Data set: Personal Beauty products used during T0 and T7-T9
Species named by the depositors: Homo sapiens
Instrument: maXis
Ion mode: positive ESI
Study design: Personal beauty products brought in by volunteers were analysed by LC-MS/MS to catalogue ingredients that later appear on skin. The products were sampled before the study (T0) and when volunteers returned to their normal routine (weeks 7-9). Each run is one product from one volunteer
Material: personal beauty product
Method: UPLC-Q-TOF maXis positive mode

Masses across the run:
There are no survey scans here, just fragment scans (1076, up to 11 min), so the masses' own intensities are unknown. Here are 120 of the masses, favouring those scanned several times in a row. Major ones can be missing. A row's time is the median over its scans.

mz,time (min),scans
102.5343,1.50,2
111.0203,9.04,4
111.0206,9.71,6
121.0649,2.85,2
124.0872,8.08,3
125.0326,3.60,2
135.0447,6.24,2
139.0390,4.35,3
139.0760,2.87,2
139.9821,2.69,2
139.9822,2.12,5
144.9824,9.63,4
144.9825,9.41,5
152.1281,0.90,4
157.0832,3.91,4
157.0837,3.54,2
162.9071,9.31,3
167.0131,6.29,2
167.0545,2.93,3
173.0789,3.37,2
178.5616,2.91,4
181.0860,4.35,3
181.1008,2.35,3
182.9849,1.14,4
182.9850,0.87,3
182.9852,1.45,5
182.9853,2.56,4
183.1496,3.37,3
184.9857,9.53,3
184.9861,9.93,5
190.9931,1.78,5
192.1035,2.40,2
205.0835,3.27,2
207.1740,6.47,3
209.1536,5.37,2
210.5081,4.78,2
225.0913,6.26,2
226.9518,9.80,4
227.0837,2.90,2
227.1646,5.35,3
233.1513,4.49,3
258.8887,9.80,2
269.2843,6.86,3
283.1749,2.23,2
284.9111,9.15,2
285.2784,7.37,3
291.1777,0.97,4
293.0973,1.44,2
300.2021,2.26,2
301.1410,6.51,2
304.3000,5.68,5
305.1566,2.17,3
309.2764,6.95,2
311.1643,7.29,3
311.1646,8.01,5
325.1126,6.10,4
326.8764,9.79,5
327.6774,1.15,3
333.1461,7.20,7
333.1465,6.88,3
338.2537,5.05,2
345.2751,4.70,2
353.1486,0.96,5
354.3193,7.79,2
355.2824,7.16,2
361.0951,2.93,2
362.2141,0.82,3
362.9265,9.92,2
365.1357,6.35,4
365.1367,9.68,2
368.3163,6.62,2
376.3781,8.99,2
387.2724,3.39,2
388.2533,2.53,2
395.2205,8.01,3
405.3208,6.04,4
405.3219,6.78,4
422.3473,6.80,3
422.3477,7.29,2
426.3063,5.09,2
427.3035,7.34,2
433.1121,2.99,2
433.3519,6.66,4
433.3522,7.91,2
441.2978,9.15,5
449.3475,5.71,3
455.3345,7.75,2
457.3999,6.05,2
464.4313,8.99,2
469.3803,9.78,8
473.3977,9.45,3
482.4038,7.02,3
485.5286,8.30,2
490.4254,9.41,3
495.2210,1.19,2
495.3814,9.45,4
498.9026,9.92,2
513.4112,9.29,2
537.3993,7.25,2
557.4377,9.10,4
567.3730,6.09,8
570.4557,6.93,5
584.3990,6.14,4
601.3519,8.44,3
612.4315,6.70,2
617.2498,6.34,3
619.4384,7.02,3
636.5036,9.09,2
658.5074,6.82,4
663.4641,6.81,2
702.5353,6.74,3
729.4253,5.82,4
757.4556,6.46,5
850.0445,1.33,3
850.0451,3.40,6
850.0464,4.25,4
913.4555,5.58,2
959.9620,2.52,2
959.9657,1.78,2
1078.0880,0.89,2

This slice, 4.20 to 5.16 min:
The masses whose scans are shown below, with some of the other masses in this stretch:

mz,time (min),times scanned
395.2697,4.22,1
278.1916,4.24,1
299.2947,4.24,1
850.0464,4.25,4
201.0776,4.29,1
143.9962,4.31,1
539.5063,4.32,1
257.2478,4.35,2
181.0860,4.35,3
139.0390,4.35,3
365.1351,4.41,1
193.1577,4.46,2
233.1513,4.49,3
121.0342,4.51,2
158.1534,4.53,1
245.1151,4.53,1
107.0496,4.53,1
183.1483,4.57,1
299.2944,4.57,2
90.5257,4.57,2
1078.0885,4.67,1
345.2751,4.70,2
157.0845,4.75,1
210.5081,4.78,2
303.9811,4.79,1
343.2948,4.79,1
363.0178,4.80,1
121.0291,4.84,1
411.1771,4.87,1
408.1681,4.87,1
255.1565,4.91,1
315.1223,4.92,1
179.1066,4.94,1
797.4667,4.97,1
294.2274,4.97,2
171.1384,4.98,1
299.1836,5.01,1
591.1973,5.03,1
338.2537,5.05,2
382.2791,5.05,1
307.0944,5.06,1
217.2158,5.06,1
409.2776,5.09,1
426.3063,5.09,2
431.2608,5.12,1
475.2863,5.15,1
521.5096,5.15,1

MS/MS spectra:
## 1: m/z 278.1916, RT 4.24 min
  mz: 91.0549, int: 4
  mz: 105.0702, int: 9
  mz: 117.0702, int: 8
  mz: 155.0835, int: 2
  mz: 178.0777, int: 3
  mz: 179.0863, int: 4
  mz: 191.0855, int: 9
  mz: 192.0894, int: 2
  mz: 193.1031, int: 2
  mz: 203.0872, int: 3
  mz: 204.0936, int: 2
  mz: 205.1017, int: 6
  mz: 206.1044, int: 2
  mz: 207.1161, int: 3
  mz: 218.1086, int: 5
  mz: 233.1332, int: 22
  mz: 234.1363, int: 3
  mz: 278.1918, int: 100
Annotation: Composition C20H24N+; not identified further. Likely class: Dibenzocycloheptenes.
Annotated peaks: 278.1918 C20H24N+ (precursor); 233.1332 C18H17+; 207.1161 C16H15+; 205.1017 C16H13+; 191.0855 C15H11+; 179.0863 C14H11+; 117.0702 C9H9+; 105.0702 C8H9+; 91.0549 C7H7+

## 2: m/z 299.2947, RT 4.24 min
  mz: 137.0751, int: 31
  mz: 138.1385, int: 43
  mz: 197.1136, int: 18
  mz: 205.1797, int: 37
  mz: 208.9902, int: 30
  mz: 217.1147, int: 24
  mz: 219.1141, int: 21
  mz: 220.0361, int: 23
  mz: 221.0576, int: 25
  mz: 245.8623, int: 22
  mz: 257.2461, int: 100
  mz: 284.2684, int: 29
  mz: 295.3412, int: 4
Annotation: [M+H]+ of C19H38O2; a weak lead is Isopropyl palmitate, CCCCCCCCCCCCCCCC(=O)OC(C)C or something close to it. Much of the strong signal is not assigned to this ion.

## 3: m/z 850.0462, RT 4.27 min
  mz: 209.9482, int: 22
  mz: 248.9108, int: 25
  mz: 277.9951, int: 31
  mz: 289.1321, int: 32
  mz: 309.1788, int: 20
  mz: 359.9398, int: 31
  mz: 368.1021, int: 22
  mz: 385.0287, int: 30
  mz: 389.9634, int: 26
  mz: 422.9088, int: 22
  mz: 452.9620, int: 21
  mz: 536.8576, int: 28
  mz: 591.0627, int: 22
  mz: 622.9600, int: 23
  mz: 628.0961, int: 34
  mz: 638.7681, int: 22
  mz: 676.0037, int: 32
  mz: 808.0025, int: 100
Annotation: Neutral losses: C3H6 to 808.0025.

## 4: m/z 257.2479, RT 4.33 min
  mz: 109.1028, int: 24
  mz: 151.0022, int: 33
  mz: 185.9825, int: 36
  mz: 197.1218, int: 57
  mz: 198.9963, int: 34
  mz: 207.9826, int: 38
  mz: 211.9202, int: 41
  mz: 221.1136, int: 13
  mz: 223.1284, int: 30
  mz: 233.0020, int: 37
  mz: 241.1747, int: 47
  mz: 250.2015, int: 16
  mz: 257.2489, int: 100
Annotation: Best ion formula, uncertain: C16H33O2+. A better scan would help confirm this. Much of the strong signal is not assigned to this ion.

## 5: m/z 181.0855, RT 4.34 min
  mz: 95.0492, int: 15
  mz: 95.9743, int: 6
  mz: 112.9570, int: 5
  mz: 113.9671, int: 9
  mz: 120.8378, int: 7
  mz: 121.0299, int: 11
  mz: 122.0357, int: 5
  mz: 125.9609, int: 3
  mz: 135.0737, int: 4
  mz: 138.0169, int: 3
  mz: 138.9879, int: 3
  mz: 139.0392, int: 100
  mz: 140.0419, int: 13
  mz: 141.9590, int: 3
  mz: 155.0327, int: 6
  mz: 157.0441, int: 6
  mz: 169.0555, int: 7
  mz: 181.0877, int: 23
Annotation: [M+H]+ of C10H12O3; best candidate, uncertain: Propylparaben, CCCOC(=O)c1ccc(O)cc1. A better scan would help confirm this.
Annotated peaks: 181.0877 C10H13O3+ (precursor); 139.0392 C7H7O3+; 95.0492 C6H7O+
Possible structures for C10H12O3 [M+H]+ (probability): Propylparaben, CCCOC(=O)c1ccc(O)cc1, p=52%; Isopropylparaben, CC(C)OC(=O)c1ccc(O)cc1, p=21%; none of these, p=27%

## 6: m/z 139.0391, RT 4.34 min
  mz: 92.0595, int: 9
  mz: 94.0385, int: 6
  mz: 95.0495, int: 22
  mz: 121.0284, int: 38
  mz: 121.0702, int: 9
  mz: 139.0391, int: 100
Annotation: Composition C7H7O3+; not identified further. May be an in-source fragment.
Annotated peaks: 139.0391 C7H7O3+ (precursor); 121.0284 C7H5O2+; 95.0495 C6H7O+

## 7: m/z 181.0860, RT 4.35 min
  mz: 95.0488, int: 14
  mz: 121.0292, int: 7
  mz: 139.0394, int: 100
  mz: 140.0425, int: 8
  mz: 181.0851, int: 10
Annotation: [M+H]+ of C10H12O3, probably Propylparaben, CCCOC(=O)c1ccc(O)cc1.
Annotated peaks: 181.0851 C10H13O3+ (precursor); 139.0394 C7H7O3+; 121.0292 C7H5O2+ (*C(=O)c1ccc(O)cc1); 95.0488 C6H7O+ (*c1ccc(O)cc1)
Possible structures for C10H12O3 [M+H]+ (probability): Propylparaben, CCCOC(=O)c1ccc(O)cc1, p=75%; Isopropylparaben, CC(C)OC(=O)c1ccc(O)cc1, p=5%; none of these, p=20%

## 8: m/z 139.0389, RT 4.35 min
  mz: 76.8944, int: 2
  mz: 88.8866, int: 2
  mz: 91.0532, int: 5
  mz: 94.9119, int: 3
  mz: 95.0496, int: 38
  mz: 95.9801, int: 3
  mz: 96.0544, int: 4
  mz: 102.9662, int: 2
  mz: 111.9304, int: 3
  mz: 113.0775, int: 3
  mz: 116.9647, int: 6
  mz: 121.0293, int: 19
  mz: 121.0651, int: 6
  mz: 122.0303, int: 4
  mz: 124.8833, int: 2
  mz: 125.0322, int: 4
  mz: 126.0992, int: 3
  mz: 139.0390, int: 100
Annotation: Composition C7H7O3+; not identified further. May be an in-source fragment.
Annotated peaks: 139.0390 C7H7O3+ (precursor); 121.0293 C7H5O2+; 95.0496 C6H7O+

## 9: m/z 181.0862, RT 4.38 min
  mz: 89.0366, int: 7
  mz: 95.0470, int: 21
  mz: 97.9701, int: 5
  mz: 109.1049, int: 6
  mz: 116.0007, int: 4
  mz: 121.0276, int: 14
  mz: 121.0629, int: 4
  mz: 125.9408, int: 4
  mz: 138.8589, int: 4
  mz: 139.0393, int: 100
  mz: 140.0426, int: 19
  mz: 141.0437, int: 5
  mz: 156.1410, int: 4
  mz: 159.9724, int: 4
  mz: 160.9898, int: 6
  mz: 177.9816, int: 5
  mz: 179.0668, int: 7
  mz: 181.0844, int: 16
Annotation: [M+H]+ of C10H12O3; best candidate, uncertain: Propylparaben, CCCOC(=O)c1ccc(O)cc1. Likely class: Benzene and substituted derivatives. A better scan would help confirm this.
Annotated peaks: 181.0844 C10H13O3+ (precursor); 139.0393 C7H7O3+; 121.0276 C7H5O2+
Possible structures for C10H12O3 [M+H]+ (probability): Propylparaben, CCCOC(=O)c1ccc(O)cc1, p=52%; Isopropylparaben, CC(C)OC(=O)c1ccc(O)cc1, p=21%; none of these, p=27%

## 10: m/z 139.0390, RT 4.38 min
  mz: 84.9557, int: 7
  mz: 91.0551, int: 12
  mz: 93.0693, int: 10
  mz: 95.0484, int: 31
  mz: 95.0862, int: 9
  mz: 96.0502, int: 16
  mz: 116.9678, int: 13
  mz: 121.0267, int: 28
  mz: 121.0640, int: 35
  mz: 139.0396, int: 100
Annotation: Composition C7H7O3+; not identified further. May be an in-source fragment.

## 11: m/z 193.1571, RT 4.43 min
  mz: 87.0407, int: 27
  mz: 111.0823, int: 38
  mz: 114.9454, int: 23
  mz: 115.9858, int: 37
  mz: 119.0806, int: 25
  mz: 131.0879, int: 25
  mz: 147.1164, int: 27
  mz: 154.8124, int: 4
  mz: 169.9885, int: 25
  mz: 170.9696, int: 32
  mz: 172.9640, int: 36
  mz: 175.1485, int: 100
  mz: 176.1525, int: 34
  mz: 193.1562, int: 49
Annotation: Best ion formula, uncertain: C13H21O+. A better scan would help confirm this.

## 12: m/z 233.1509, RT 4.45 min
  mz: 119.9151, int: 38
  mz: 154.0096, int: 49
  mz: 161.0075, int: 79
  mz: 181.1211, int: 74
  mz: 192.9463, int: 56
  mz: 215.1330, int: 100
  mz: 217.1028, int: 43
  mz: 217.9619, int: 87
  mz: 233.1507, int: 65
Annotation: Best ion formula, uncertain: C13H22NaO2+. Another ion of the same compound would help confirm this. Much of the strong signal is not assigned to this ion.

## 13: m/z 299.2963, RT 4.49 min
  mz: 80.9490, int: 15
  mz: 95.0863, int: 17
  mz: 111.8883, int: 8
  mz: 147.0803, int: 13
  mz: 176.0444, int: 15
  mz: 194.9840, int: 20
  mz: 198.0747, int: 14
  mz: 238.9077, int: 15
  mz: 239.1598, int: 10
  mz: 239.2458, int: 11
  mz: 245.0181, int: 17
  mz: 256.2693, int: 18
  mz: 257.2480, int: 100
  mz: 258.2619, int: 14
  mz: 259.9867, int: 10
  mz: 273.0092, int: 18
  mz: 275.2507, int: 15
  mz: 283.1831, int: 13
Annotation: Best ion formula, uncertain: C19H39O2+. Much of the strong signal is not assigned to this ion.

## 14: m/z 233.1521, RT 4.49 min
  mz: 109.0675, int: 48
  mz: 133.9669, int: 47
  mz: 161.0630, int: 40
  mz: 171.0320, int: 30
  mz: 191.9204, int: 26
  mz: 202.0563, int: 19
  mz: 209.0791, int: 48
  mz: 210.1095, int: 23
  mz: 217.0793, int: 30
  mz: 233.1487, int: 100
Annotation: Best ion formula, uncertain: C13H22NaO2+. Another ion of the same compound would help confirm this. Much of the strong signal is not assigned to this ion.

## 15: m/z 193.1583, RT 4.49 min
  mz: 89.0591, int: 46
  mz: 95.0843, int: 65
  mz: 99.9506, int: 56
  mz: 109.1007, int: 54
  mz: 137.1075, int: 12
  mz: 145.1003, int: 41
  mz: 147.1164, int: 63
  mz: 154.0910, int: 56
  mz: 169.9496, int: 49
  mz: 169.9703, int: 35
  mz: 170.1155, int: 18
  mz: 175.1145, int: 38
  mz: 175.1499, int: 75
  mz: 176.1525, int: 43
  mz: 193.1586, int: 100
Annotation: Best ion formula, uncertain: C13H21O+.

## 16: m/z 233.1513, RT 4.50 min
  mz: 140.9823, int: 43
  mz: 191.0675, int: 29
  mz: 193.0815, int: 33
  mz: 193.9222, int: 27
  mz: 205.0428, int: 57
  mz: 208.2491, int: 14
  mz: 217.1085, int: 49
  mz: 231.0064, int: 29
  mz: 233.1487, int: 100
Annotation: Best ion formula, uncertain: C13H22NaO2+. Another ion of the same compound would help confirm this.

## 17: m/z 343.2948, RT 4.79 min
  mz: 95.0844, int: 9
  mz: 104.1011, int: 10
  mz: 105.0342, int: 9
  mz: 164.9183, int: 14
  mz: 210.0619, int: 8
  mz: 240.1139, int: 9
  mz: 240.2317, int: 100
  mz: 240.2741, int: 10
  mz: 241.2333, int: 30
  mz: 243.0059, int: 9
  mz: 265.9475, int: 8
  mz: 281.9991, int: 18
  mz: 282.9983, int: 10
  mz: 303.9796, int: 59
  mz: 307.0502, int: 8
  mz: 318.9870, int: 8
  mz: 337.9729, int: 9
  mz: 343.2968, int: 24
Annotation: Best ion formula, uncertain: C19H39N2O3+. Much of the strong signal is not assigned to this ion.

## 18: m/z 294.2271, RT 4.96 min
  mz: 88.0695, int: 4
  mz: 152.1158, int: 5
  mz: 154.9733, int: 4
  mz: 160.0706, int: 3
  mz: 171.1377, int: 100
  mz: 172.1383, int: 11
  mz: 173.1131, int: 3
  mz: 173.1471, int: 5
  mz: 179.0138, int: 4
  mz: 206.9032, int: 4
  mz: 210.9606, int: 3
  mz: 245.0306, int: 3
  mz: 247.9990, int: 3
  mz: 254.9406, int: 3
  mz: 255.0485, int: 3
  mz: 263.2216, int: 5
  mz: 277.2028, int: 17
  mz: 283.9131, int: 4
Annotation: Composition C14H32NO5+; not identified further. Much of the strong signal is not assigned to this ion.

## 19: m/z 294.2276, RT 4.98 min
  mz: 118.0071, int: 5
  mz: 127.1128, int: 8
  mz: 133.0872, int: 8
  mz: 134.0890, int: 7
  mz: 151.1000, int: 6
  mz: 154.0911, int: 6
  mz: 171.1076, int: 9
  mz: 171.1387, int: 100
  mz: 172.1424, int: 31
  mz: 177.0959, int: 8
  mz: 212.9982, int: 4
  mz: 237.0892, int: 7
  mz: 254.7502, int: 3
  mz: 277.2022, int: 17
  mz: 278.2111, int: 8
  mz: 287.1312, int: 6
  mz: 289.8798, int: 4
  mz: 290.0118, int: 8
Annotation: Composition C14H32NO5+; not identified further. Much of the strong signal is not assigned to this ion.

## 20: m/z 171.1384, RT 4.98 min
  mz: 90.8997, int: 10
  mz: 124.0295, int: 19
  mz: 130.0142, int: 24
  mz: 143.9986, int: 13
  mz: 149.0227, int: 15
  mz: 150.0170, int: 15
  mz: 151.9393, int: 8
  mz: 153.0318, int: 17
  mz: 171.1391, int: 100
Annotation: Best ion formula, uncertain: C10H19O2+.

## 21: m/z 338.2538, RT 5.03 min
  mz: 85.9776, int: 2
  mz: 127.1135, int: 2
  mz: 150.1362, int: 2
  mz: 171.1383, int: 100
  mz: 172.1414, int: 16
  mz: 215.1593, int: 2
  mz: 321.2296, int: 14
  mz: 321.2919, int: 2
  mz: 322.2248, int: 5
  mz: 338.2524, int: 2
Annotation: Candidate ion formulas, none certain: C16H36NO6+ 0.56. If right, neutral C16H32O6, [M+NH4]+. Under C16H36NO6+: fragment formulas: 322.2248 C15H32NO6+, 321.2296 C16H33O6+, 171.1383 C10H19O2+.

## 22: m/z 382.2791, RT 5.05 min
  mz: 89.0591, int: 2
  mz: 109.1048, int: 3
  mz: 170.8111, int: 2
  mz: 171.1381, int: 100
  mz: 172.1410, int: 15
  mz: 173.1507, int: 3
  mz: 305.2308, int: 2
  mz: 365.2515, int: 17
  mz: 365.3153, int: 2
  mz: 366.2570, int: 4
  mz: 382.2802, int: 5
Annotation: Neutral losses: NH3 to 365.2515. Candidate ion formulas, none certain: C18H40NO7+ 0.62; C22H40NO2S+ 0.16. If right, neutral C18H36O7, [M+NH4]+. Under C18H40NO7+: fragment formulas: 365.2515 C18H37O7+, 171.1381 C10H19O2+.

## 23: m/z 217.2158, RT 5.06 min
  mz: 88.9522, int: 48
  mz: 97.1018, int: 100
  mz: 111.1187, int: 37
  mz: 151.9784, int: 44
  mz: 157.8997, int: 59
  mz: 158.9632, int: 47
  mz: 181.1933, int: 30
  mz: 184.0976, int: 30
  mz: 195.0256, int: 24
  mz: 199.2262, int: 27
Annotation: Neutral losses: 2 H2O to 181.1933.

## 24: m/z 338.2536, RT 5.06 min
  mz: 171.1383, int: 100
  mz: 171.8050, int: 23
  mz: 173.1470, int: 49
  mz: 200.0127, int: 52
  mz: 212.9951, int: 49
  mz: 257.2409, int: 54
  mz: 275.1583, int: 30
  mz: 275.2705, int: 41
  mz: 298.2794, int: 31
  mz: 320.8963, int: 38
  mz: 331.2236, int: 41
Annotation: Composition C16H36NO6+; not identified further. A better scan would help confirm this.

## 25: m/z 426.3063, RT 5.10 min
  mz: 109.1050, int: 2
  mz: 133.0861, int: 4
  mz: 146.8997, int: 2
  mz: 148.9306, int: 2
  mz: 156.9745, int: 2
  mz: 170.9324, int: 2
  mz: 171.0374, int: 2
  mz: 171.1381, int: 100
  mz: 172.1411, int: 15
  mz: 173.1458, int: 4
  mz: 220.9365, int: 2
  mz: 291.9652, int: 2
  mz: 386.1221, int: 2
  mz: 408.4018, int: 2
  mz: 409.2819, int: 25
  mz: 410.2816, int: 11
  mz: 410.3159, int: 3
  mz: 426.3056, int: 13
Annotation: Candidate ion formulas, none certain: C20H44NO8+ 0.47.

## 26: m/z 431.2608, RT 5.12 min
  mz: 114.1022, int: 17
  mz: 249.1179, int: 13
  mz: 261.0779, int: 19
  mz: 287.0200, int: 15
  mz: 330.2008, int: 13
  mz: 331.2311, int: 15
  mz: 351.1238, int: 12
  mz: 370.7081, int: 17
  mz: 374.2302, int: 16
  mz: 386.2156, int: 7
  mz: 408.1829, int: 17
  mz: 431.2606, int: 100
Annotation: Composition C20H40NaO8+; not identified further. Another ion of the same compound would help confirm this.

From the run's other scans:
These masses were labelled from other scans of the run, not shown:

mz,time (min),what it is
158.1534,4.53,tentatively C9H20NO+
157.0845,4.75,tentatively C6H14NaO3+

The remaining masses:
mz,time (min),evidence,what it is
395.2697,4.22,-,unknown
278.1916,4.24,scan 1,C20H24N+
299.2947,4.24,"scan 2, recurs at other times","tentatively Isopropyl palmitate or an isomer, C19H38O2 [M+H]+ (the spectrum may be mixed), usually a lab contaminant (perhaps background, or a peak's tail)"
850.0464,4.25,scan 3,unknown
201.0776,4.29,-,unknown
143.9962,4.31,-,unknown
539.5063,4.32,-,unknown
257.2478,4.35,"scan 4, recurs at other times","tentatively C16H33O2+ (the spectrum may be mixed) (perhaps background, or a peak's tail)"
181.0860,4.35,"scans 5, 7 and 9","likely Propylparaben, C10H12O3 [M+H]+"
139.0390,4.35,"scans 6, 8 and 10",C7H7O3+
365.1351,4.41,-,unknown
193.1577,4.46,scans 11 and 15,tentatively C13H21O+
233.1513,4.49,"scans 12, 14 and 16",tentatively C13H22NaO2+ (the spectrum may be mixed)
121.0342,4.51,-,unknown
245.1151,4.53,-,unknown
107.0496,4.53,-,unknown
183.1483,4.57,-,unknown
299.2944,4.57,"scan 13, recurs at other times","tentatively C19H39O2+ (the spectrum may be mixed) (perhaps background, or a peak's tail)"
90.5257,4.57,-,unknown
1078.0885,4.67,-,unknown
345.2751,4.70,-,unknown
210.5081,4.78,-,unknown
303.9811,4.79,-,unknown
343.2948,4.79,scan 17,tentatively C19H39N2O3+ (the spectrum may be mixed)
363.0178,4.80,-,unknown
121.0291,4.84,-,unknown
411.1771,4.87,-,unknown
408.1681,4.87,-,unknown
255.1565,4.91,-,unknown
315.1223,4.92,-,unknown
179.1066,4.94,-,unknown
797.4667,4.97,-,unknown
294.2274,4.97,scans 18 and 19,probably C14H32NO5+ (the spectrum may be mixed)
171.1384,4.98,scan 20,tentatively C10H19O2+
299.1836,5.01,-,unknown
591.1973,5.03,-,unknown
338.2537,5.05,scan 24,probably C16H36NO6+
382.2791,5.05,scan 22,unknown
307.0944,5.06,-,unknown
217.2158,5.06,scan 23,unknown
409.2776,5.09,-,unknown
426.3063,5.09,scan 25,unknown
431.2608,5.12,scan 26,probably C20H40NaO8+
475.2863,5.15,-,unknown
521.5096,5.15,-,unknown